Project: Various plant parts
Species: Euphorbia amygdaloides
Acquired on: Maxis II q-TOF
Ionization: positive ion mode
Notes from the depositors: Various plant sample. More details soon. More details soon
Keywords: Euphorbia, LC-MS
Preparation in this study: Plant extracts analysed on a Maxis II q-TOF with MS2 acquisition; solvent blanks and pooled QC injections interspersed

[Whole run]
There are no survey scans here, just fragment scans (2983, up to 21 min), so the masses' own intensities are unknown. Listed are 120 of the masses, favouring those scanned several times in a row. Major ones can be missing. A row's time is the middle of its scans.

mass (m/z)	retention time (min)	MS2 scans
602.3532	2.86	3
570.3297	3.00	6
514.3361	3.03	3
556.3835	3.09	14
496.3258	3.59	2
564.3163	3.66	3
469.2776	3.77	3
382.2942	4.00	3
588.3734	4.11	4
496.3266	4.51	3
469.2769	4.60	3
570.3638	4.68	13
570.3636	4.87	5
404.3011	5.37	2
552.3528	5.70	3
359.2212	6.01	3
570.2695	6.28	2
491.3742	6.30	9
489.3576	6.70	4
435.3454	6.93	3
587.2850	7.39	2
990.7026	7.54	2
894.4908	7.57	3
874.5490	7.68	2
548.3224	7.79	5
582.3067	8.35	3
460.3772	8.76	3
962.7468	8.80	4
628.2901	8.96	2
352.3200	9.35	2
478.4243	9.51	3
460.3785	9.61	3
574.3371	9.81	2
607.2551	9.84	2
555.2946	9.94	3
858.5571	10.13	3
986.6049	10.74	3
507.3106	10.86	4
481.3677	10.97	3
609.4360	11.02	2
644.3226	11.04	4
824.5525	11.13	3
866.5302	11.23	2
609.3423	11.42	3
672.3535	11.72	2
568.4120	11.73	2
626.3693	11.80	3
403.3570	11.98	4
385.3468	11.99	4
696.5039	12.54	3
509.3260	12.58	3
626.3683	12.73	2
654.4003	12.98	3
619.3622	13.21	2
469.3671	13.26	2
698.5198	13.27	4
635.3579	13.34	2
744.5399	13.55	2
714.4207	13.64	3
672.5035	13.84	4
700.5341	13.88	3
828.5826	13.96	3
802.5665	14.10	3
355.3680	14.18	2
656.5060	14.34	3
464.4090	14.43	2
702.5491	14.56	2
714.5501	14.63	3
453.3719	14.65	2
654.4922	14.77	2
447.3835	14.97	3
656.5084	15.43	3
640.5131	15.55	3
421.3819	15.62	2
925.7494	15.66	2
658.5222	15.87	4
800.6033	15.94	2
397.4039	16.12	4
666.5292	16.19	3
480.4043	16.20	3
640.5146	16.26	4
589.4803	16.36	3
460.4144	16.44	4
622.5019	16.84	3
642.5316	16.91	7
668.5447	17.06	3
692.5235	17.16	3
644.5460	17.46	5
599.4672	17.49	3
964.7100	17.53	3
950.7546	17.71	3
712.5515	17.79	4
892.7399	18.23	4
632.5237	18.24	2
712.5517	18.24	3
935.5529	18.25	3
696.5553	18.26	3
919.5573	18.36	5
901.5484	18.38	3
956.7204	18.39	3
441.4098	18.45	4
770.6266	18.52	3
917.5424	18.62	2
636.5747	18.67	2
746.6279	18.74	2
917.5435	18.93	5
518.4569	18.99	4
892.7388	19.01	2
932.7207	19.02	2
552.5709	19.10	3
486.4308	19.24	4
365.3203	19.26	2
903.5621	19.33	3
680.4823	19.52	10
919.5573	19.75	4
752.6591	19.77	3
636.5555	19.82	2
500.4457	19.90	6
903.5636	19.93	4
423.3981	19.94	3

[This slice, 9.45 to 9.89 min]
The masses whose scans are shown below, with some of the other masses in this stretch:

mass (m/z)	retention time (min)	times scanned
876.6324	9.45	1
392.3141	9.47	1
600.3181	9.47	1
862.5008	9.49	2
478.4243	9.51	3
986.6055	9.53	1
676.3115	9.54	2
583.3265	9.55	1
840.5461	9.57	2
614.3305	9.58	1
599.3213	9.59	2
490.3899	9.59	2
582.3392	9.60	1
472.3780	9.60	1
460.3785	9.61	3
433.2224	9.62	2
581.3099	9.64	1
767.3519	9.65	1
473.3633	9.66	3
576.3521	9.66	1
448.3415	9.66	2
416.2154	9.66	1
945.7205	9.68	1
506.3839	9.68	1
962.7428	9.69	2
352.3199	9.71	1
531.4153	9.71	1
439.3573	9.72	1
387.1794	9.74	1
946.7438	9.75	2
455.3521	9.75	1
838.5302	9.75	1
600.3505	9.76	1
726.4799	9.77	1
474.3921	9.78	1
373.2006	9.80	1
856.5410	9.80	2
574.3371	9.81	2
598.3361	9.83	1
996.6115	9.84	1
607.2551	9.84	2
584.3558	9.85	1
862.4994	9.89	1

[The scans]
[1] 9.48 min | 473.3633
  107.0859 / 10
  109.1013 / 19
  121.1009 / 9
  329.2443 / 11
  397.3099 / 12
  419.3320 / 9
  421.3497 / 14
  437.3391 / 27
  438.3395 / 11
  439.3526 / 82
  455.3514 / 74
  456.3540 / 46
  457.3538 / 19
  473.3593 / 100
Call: Tentative composition C30H49O4+. This scan alone may not settle the call.

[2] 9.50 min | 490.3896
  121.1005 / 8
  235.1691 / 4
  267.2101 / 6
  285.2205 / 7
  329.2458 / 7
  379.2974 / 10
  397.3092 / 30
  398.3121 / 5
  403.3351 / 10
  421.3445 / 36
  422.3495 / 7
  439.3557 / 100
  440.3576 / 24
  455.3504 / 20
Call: Likely formula C30H48O4 ([M+NH4]+, ion C30H52NO4+).

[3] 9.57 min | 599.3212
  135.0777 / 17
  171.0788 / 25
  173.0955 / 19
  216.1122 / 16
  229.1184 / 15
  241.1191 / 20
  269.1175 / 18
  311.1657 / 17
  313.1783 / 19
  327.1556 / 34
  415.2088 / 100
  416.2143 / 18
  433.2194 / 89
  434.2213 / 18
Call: Tentative composition C34H47O9+. Confidence 0.56.
Annotated peaks:
433.2194 = C24H33O7+
415.2088 = C24H31O6+
313.1783 = C20H25O3+
173.0955 = C12H13O+
171.0788 = C12H11O+

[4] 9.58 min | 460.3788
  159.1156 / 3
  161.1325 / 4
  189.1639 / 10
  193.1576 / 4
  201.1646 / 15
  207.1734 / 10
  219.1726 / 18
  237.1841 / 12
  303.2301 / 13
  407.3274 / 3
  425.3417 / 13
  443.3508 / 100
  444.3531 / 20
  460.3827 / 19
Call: Likely formula C29H46O3 ([M+NH4]+, ion C29H50NO3+). Confidence 0.78.
Annotated peaks:
443.3508 = C29H47O3+ (NH3 lost)
303.2301 = C20H31O2+
237.1841 = C15H25O2+
219.1726 = C15H23O+
207.1734 = C14H23O+
193.1576 = C13H21O+

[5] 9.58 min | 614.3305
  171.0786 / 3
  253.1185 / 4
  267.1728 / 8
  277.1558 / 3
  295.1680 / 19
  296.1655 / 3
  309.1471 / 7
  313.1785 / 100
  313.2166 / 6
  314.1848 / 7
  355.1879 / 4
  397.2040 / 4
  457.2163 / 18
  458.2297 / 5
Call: Likely formula C34H44O9 ([M+NH4]+, ion C34H48NO9+). Confidence 0.85.
Annotated peaks:
355.1879 = C22H27O4+
313.1785 = C20H25O3+
309.1471 = C20H21O3+
295.1680 = C20H23O2+
267.1728 = C19H23O+

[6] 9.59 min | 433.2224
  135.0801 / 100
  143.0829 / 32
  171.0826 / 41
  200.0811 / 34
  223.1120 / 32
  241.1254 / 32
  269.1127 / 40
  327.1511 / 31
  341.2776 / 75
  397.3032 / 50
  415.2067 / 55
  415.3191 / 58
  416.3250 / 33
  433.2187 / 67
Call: Tentative composition C24H33O7+. Much of the strong signal is not assigned to this ion.

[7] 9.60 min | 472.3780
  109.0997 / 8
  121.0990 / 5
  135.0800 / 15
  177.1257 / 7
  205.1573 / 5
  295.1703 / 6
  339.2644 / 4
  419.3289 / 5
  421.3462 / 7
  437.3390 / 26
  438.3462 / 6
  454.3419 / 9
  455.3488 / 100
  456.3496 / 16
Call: Likely formula C30H46O3 ([M+NH4]+, ion C30H50NO3+). Confidence 0.93.
Annotated peaks:
455.3488 = C30H47O3+ (NH3 lost)
437.3390 = C30H45O2+ (H2O + NH3 lost)
419.3289 = C30H43O+ (2 H2O + NH3 lost)
205.1573 = C14H21O+
177.1257 = C12H17O+
135.0800 = C9H11O+
109.0997 = C8H13+

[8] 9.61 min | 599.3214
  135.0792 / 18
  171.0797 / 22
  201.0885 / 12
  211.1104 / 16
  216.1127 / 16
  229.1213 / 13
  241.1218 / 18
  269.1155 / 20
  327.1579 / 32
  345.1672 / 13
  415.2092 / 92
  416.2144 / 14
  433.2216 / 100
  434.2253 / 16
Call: Tentative composition C34H47O9+. Confidence 0.56.
Annotated peaks:
433.2216 = C24H33O7+
415.2092 = C24H31O6+
345.1672 = C20H25O5+
327.1579 = C20H23O4+
269.1155 = C17H17O3+
241.1218 = C16H17O2+
229.1213 = C15H17O2+
216.1127 = C14H16O2+•
211.1104 = C15H15O+
171.0797 = C12H11O+
135.0792 = C9H11O+

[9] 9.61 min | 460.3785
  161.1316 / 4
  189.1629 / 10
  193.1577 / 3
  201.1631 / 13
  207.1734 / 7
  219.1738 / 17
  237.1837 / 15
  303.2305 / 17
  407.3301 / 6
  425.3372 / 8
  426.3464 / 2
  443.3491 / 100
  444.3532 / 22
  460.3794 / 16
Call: Composition C29H50NO3+; not identified further. Confidence 1.00.
Annotated peaks:
460.3794 = precursor
443.3491 = C29H47O3+ (NH3 lost)
425.3372 = C29H45O2+ (H2O + NH3 lost)
407.3301 = C29H43O+ (2 H2O + NH3 lost)
303.2305 = C20H31O2+
237.1837 = C15H25O2+
219.1738 = C15H23O+
207.1734 = C14H23O+
201.1631 = C15H21+
189.1629 = C14H21+

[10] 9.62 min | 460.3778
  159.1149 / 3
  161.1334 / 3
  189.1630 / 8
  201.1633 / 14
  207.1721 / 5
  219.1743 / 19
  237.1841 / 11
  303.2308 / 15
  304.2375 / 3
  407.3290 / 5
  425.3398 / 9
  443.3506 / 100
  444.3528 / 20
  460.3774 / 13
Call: Composition C29H50NO3+; not identified further. Confidence 1.00.
Annotated peaks:
460.3774 = precursor
443.3506 = C29H47O3+ (NH3 lost)
425.3398 = C29H45O2+ (H2O + NH3 lost)
407.3290 = C29H43O+ (2 H2O + NH3 lost)
303.2308 = C20H31O2+
237.1841 = C15H25O2+
201.1633 = C15H21+
189.1630 = C14H21+

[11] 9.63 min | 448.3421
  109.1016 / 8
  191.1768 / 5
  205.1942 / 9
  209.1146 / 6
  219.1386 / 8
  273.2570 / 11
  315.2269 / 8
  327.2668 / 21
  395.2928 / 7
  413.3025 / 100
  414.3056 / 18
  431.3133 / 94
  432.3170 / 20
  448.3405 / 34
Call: Likely formula C27H42O4 ([M+NH4]+, ion C27H46NO4+). Confidence 0.90.
Annotated peaks:
448.3405 = precursor
431.3133 = C27H43O4+ (NH3 lost)
413.3025 = C27H41O3+ (H2O + NH3 lost)
395.2928 = C27H39O2+ (2 H2O + NH3 lost)
327.2668 = C23H35O+
273.2570 = C20H33+
205.1942 = C15H25+

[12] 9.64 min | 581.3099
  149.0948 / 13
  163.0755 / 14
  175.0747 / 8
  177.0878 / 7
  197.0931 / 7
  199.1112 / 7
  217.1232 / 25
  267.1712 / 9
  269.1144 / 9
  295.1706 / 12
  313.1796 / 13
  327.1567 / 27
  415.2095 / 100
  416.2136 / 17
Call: Tentative composition C32H46NaO8+. Another ion of the same compound would help confirm this. Confidence 0.74.
Annotated peaks:
415.2095 = C24H31O6+
327.1567 = C20H23O4+
267.1712 = C17H24NaO+
199.1112 = C14H15O+
197.0931 = C12H14NaO+
177.0878 = C9H14NaO2+
175.0747 = C11H11O2+
149.0948 = C10H13O+

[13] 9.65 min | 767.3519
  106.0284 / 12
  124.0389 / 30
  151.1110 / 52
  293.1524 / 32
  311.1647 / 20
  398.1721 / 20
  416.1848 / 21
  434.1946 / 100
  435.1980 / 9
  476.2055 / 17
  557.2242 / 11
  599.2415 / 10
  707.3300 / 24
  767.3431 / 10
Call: Neutral losses: C2H4O2 to 707.3300. Low-mass fragments fit 151.1110 C10H15O+, 124.0389 C6H6NO2+. No formula scored well. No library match.

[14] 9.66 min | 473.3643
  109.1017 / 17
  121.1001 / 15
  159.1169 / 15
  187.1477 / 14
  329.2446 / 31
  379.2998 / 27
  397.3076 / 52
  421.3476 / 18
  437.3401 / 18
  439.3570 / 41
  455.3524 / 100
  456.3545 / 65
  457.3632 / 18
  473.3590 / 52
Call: Tentative composition C30H49O4+. This scan alone may not settle the call.

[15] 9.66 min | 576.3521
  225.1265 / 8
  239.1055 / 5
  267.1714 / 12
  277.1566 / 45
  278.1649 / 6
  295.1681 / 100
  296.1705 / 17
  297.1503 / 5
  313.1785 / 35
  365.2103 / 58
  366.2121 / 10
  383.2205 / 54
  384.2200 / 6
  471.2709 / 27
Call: Likely formula C32H46O8 ([M+NH4]+, ion C32H50NO8+). Confidence 0.78.
Annotated peaks:
471.2709 = C28H39O6+
383.2205 = C24H31O4+
313.1785 = C20H25O3+
295.1681 = C20H23O2+
277.1566 = C20H21O+
239.1055 = C16H15O2+
225.1265 = C16H17O+

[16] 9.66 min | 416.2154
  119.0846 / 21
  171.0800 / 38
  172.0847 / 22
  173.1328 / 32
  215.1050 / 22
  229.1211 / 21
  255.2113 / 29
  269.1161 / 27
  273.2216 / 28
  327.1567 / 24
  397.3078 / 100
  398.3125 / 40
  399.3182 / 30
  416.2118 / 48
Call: Low-mass fragments fit 119.0846 C9H11+. No formula scored well. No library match.

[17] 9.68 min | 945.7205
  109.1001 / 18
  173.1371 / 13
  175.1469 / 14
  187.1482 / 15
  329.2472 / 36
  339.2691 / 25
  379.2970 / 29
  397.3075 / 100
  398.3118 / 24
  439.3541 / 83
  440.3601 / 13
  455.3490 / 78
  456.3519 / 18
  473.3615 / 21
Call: Low-mass fragments fit 109.1001 C8H13+. No formula scored well. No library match.

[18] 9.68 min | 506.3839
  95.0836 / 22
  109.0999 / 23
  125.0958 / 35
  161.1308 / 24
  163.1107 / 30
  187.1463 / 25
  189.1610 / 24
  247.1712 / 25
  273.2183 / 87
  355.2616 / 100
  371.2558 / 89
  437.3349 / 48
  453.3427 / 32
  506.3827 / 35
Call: Tentative composition C30H52NO5+. Much of the strong signal is not assigned to this ion.

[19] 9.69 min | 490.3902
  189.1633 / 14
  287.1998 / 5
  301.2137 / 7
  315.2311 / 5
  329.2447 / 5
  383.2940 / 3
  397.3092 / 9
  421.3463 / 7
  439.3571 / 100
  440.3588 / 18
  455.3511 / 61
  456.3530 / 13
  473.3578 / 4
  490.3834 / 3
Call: Likely formula C30H48O4 ([M+NH4]+, ion C30H52NO4+).

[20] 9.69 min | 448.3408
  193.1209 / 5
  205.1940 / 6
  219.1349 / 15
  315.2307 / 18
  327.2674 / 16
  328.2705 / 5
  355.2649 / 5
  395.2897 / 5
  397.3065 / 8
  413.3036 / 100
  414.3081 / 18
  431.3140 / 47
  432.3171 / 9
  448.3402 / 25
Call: Composition C27H46NO4+; not identified further. Confidence 0.98.
Annotated peaks:
448.3402 = precursor
431.3140 = C27H43O4+ (NH3 lost)
413.3036 = C27H41O3+ (H2O + NH3 lost)
327.2674 = C23H35O+
315.2307 = C21H31O2+
205.1940 = C15H25+
193.1209 = C12H17O2+

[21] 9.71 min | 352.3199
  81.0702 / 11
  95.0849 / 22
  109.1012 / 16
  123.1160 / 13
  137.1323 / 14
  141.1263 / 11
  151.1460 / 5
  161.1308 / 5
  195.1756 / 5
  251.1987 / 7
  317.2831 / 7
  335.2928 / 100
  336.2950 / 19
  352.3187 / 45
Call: Composition C22H42NO2+; not identified further. Confidence 0.99.
Annotated peaks:
352.3187 = precursor
335.2928 = C22H39O2+ (NH3 lost)
317.2831 = C22H37O+ (H2O + NH3 lost)
251.1987 = C16H27O2+
141.1263 = C9H17O+
137.1323 = C10H17+
123.1160 = C9H15+
109.1012 = C8H13+
95.0849 = C7H11+
81.0702 = C6H9+

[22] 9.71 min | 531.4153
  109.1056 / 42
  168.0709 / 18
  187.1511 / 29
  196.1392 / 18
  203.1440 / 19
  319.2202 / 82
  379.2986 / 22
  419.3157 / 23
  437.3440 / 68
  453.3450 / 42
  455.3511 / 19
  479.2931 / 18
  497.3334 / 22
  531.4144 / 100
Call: Composition C32H55N2O4+; not identified further. Another ion of the same compound would help confirm this.

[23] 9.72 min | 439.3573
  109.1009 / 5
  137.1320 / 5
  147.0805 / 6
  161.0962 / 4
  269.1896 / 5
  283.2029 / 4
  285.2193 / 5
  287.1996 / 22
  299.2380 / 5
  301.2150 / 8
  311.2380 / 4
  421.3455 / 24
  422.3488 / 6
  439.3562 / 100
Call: Composition C30H47O2+; not identified further. Confidence 0.96.
Annotated peaks:
439.3562 = precursor
421.3455 = C30H45O+ (H2O lost)
301.2150 = C20H29O2+
287.1996 = C19H27O2+
285.2193 = C20H29O+
283.2029 = C20H27O+
269.1896 = C19H25O+
147.0805 = C10H11O+
137.1320 = C10H17+
109.1009 = C8H13+

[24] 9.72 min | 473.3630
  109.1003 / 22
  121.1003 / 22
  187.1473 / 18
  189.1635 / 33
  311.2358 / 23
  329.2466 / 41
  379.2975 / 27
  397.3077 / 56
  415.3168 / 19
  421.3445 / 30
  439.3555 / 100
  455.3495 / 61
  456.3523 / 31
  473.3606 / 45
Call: Composition C30H49O4+; not identified further. Confidence 1.00.
Annotated peaks:
473.3606 = precursor
455.3495 = C30H47O3+ (H2O lost)
415.3168 = C27H43O3+ (C3H6O lost)
397.3077 = C27H41O2+ (C3H8O2 lost)
379.2975 = C27H39O+
329.2466 = C22H33O2+
311.2358 = C22H31O+
189.1635 = C14H21+
187.1473 = C14H19+
109.1003 = C8H13+

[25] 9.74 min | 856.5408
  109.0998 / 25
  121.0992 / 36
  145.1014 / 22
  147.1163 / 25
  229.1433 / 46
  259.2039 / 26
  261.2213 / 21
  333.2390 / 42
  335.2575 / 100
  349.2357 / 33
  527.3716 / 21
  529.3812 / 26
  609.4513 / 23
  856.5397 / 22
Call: Low-mass fragments fit 147.1163 C11H15+, 109.0998 C8H13+. No formula scored well. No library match.

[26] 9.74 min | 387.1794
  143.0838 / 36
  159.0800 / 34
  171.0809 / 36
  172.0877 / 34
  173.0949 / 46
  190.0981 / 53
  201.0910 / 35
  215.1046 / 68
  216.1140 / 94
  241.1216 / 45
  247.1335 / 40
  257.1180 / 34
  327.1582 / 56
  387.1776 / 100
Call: Neutral losses: C2H4O2 to 327.1582, C6H10O4 to 241.1216. No formula scored well. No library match.

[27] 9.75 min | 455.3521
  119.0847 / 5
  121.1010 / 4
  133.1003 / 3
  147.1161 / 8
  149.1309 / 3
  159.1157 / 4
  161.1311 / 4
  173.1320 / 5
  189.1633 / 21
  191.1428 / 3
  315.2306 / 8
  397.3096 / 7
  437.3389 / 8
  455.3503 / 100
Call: Composition C30H47O3+; not identified further. This scan alone may not settle the call. Confidence 0.95.
Annotated peaks:
455.3503 = precursor
437.3389 = C30H45O2+ (H2O lost)
397.3096 = C27H41O2+ (C3H6O lost)
315.2306 = C21H31O2+
191.1428 = C13H19O+
189.1633 = C14H21+
173.1320 = C13H17+
159.1157 = C12H15+
149.1309 = C11H17+
147.1161 = C11H15+
119.0847 = C9H11+

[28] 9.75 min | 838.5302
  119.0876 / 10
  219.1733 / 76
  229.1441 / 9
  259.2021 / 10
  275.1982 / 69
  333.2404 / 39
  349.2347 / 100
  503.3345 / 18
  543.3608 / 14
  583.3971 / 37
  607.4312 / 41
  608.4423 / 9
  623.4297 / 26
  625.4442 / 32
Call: No formula scored well. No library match.

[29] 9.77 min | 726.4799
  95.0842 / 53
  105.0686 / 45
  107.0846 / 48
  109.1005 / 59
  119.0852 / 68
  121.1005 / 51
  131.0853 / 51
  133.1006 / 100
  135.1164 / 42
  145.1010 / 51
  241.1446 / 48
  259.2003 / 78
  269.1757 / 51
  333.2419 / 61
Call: Composition C39H68NO11+; not identified further. Confidence 0.97.
Annotated peaks:
333.2419 = C21H33O3+
269.1757 = C18H23NO+•
241.1446 = C16H19NO+•
145.1010 = C11H13+
135.1164 = C10H15+
131.0853 = C10H11+
119.0852 = C9H11+
109.1005 = C8H13+
107.0846 = C8H11+
105.0686 = C8H9+
95.0842 = C7H11+

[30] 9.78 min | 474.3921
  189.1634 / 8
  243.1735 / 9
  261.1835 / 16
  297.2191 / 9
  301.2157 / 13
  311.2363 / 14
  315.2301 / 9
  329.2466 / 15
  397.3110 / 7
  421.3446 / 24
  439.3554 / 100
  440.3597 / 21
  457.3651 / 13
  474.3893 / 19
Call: Likely formula C30H48O3 ([M+NH4]+, ion C30H52NO3+). This scan alone may not settle the call. Confidence 0.78.
Annotated peaks:
474.3893 = precursor
457.3651 = C30H49O3+ (NH3 lost)
439.3554 = C30H47O2+ (H2O + NH3 lost)
421.3446 = C30H45O+ (2 H2O + NH3 lost)
329.2466 = C22H33O2+
315.2301 = C21H31O2+
301.2157 = C20H29O2+
261.1835 = C17H25O2+
243.1735 = C17H23O+
189.1634 = C14H21+

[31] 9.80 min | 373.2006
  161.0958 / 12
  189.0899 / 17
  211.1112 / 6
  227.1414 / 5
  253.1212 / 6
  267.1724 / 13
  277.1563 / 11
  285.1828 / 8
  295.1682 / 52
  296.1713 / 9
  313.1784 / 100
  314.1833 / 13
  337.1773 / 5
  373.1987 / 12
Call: Composition C22H29O5+; not identified further. Confidence 1.00.
Annotated peaks:
373.1987 = precursor
337.1773 = C22H25O3+ (2 H2O lost)
313.1784 = C20H25O3+ (C2H4O2 lost)
295.1682 = C20H23O2+ (C2H6O3 lost)
285.1828 = C19H25O2+ (C3H4O3 lost)
277.1563 = C20H21O+
267.1724 = C19H23O+
253.1212 = C17H17O2+
227.1414 = C16H19O+
211.1112 = C15H15O+
189.0899 = C12H13O2+
161.0958 = C11H13O+

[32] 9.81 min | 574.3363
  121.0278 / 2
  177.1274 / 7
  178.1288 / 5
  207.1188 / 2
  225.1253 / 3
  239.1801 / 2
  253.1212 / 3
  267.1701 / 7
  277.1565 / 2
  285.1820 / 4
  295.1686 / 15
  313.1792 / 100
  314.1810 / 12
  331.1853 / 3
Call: Likely formula C32H44O8 ([M+NH4]+, ion C32H48NO8+). Confidence 0.93. Class: Prenol lipids.
Annotated peaks:
313.1792 = C20H25O3+
295.1686 = C20H23O2+

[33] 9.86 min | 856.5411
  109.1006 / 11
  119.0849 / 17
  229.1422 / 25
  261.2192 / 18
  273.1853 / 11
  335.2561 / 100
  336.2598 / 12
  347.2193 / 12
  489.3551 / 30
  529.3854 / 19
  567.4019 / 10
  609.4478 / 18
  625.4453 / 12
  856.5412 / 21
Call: Low-mass fragments fit 119.0849 C9H11+, 109.1006 C8H13+. No formula scored well. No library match.

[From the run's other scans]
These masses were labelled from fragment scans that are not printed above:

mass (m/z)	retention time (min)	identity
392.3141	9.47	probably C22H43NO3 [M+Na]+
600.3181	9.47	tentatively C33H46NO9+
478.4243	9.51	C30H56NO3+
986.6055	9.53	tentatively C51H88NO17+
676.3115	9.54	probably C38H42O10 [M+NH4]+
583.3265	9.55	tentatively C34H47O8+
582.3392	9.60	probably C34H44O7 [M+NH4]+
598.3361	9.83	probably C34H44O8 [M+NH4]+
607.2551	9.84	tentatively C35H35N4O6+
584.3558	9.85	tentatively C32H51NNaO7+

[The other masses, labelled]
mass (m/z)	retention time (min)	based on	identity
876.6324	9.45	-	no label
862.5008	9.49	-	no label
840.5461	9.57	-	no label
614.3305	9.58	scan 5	probably C34H44O9 [M+NH4]+
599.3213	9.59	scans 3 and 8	tentatively C34H47O9+
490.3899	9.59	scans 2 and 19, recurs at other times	probably C30H48O4 [M+NH4]+ (perhaps background, or a peak's tail)
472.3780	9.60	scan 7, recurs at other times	probably C30H46O3 [M+NH4]+ (perhaps background, or a peak's tail)
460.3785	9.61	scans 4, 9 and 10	probably C29H46O3 [M+NH4]+
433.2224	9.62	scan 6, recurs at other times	tentatively C24H33O7+ (the spectrum may be mixed) (perhaps background, or a peak's tail)
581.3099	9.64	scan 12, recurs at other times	tentatively C32H46NaO8+ (perhaps background, or a peak's tail)
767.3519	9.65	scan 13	no label
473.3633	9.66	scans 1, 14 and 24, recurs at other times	tentatively C30H49O4+ (perhaps background, or a peak's tail)
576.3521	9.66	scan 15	probably C32H46O8 [M+NH4]+
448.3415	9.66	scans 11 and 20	probably C27H42O4 [M+NH4]+
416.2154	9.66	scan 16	no label
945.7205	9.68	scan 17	no label
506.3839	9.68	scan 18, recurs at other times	tentatively C30H52NO5+ (the spectrum may be mixed) (perhaps background, or a peak's tail)
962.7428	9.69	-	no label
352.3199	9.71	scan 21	C22H42NO2+
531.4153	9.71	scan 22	probably C32H55N2O4+
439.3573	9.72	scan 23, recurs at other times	C30H47O2+ (perhaps background, or a peak's tail)
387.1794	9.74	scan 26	no label
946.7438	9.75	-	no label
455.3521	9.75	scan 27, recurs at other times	probably C30H47O3+ (perhaps background, or a peak's tail)
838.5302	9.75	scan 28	no label
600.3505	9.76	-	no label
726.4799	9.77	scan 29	C39H68NO11+
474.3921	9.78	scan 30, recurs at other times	probably C30H48O3 [M+NH4]+ (perhaps background, or a peak's tail)
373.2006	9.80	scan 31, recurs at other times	C22H29O5+ (perhaps background, or a peak's tail)
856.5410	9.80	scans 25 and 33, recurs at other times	no label (perhaps background, or a peak's tail)
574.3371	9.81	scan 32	probably C32H44O8 [M+NH4]+
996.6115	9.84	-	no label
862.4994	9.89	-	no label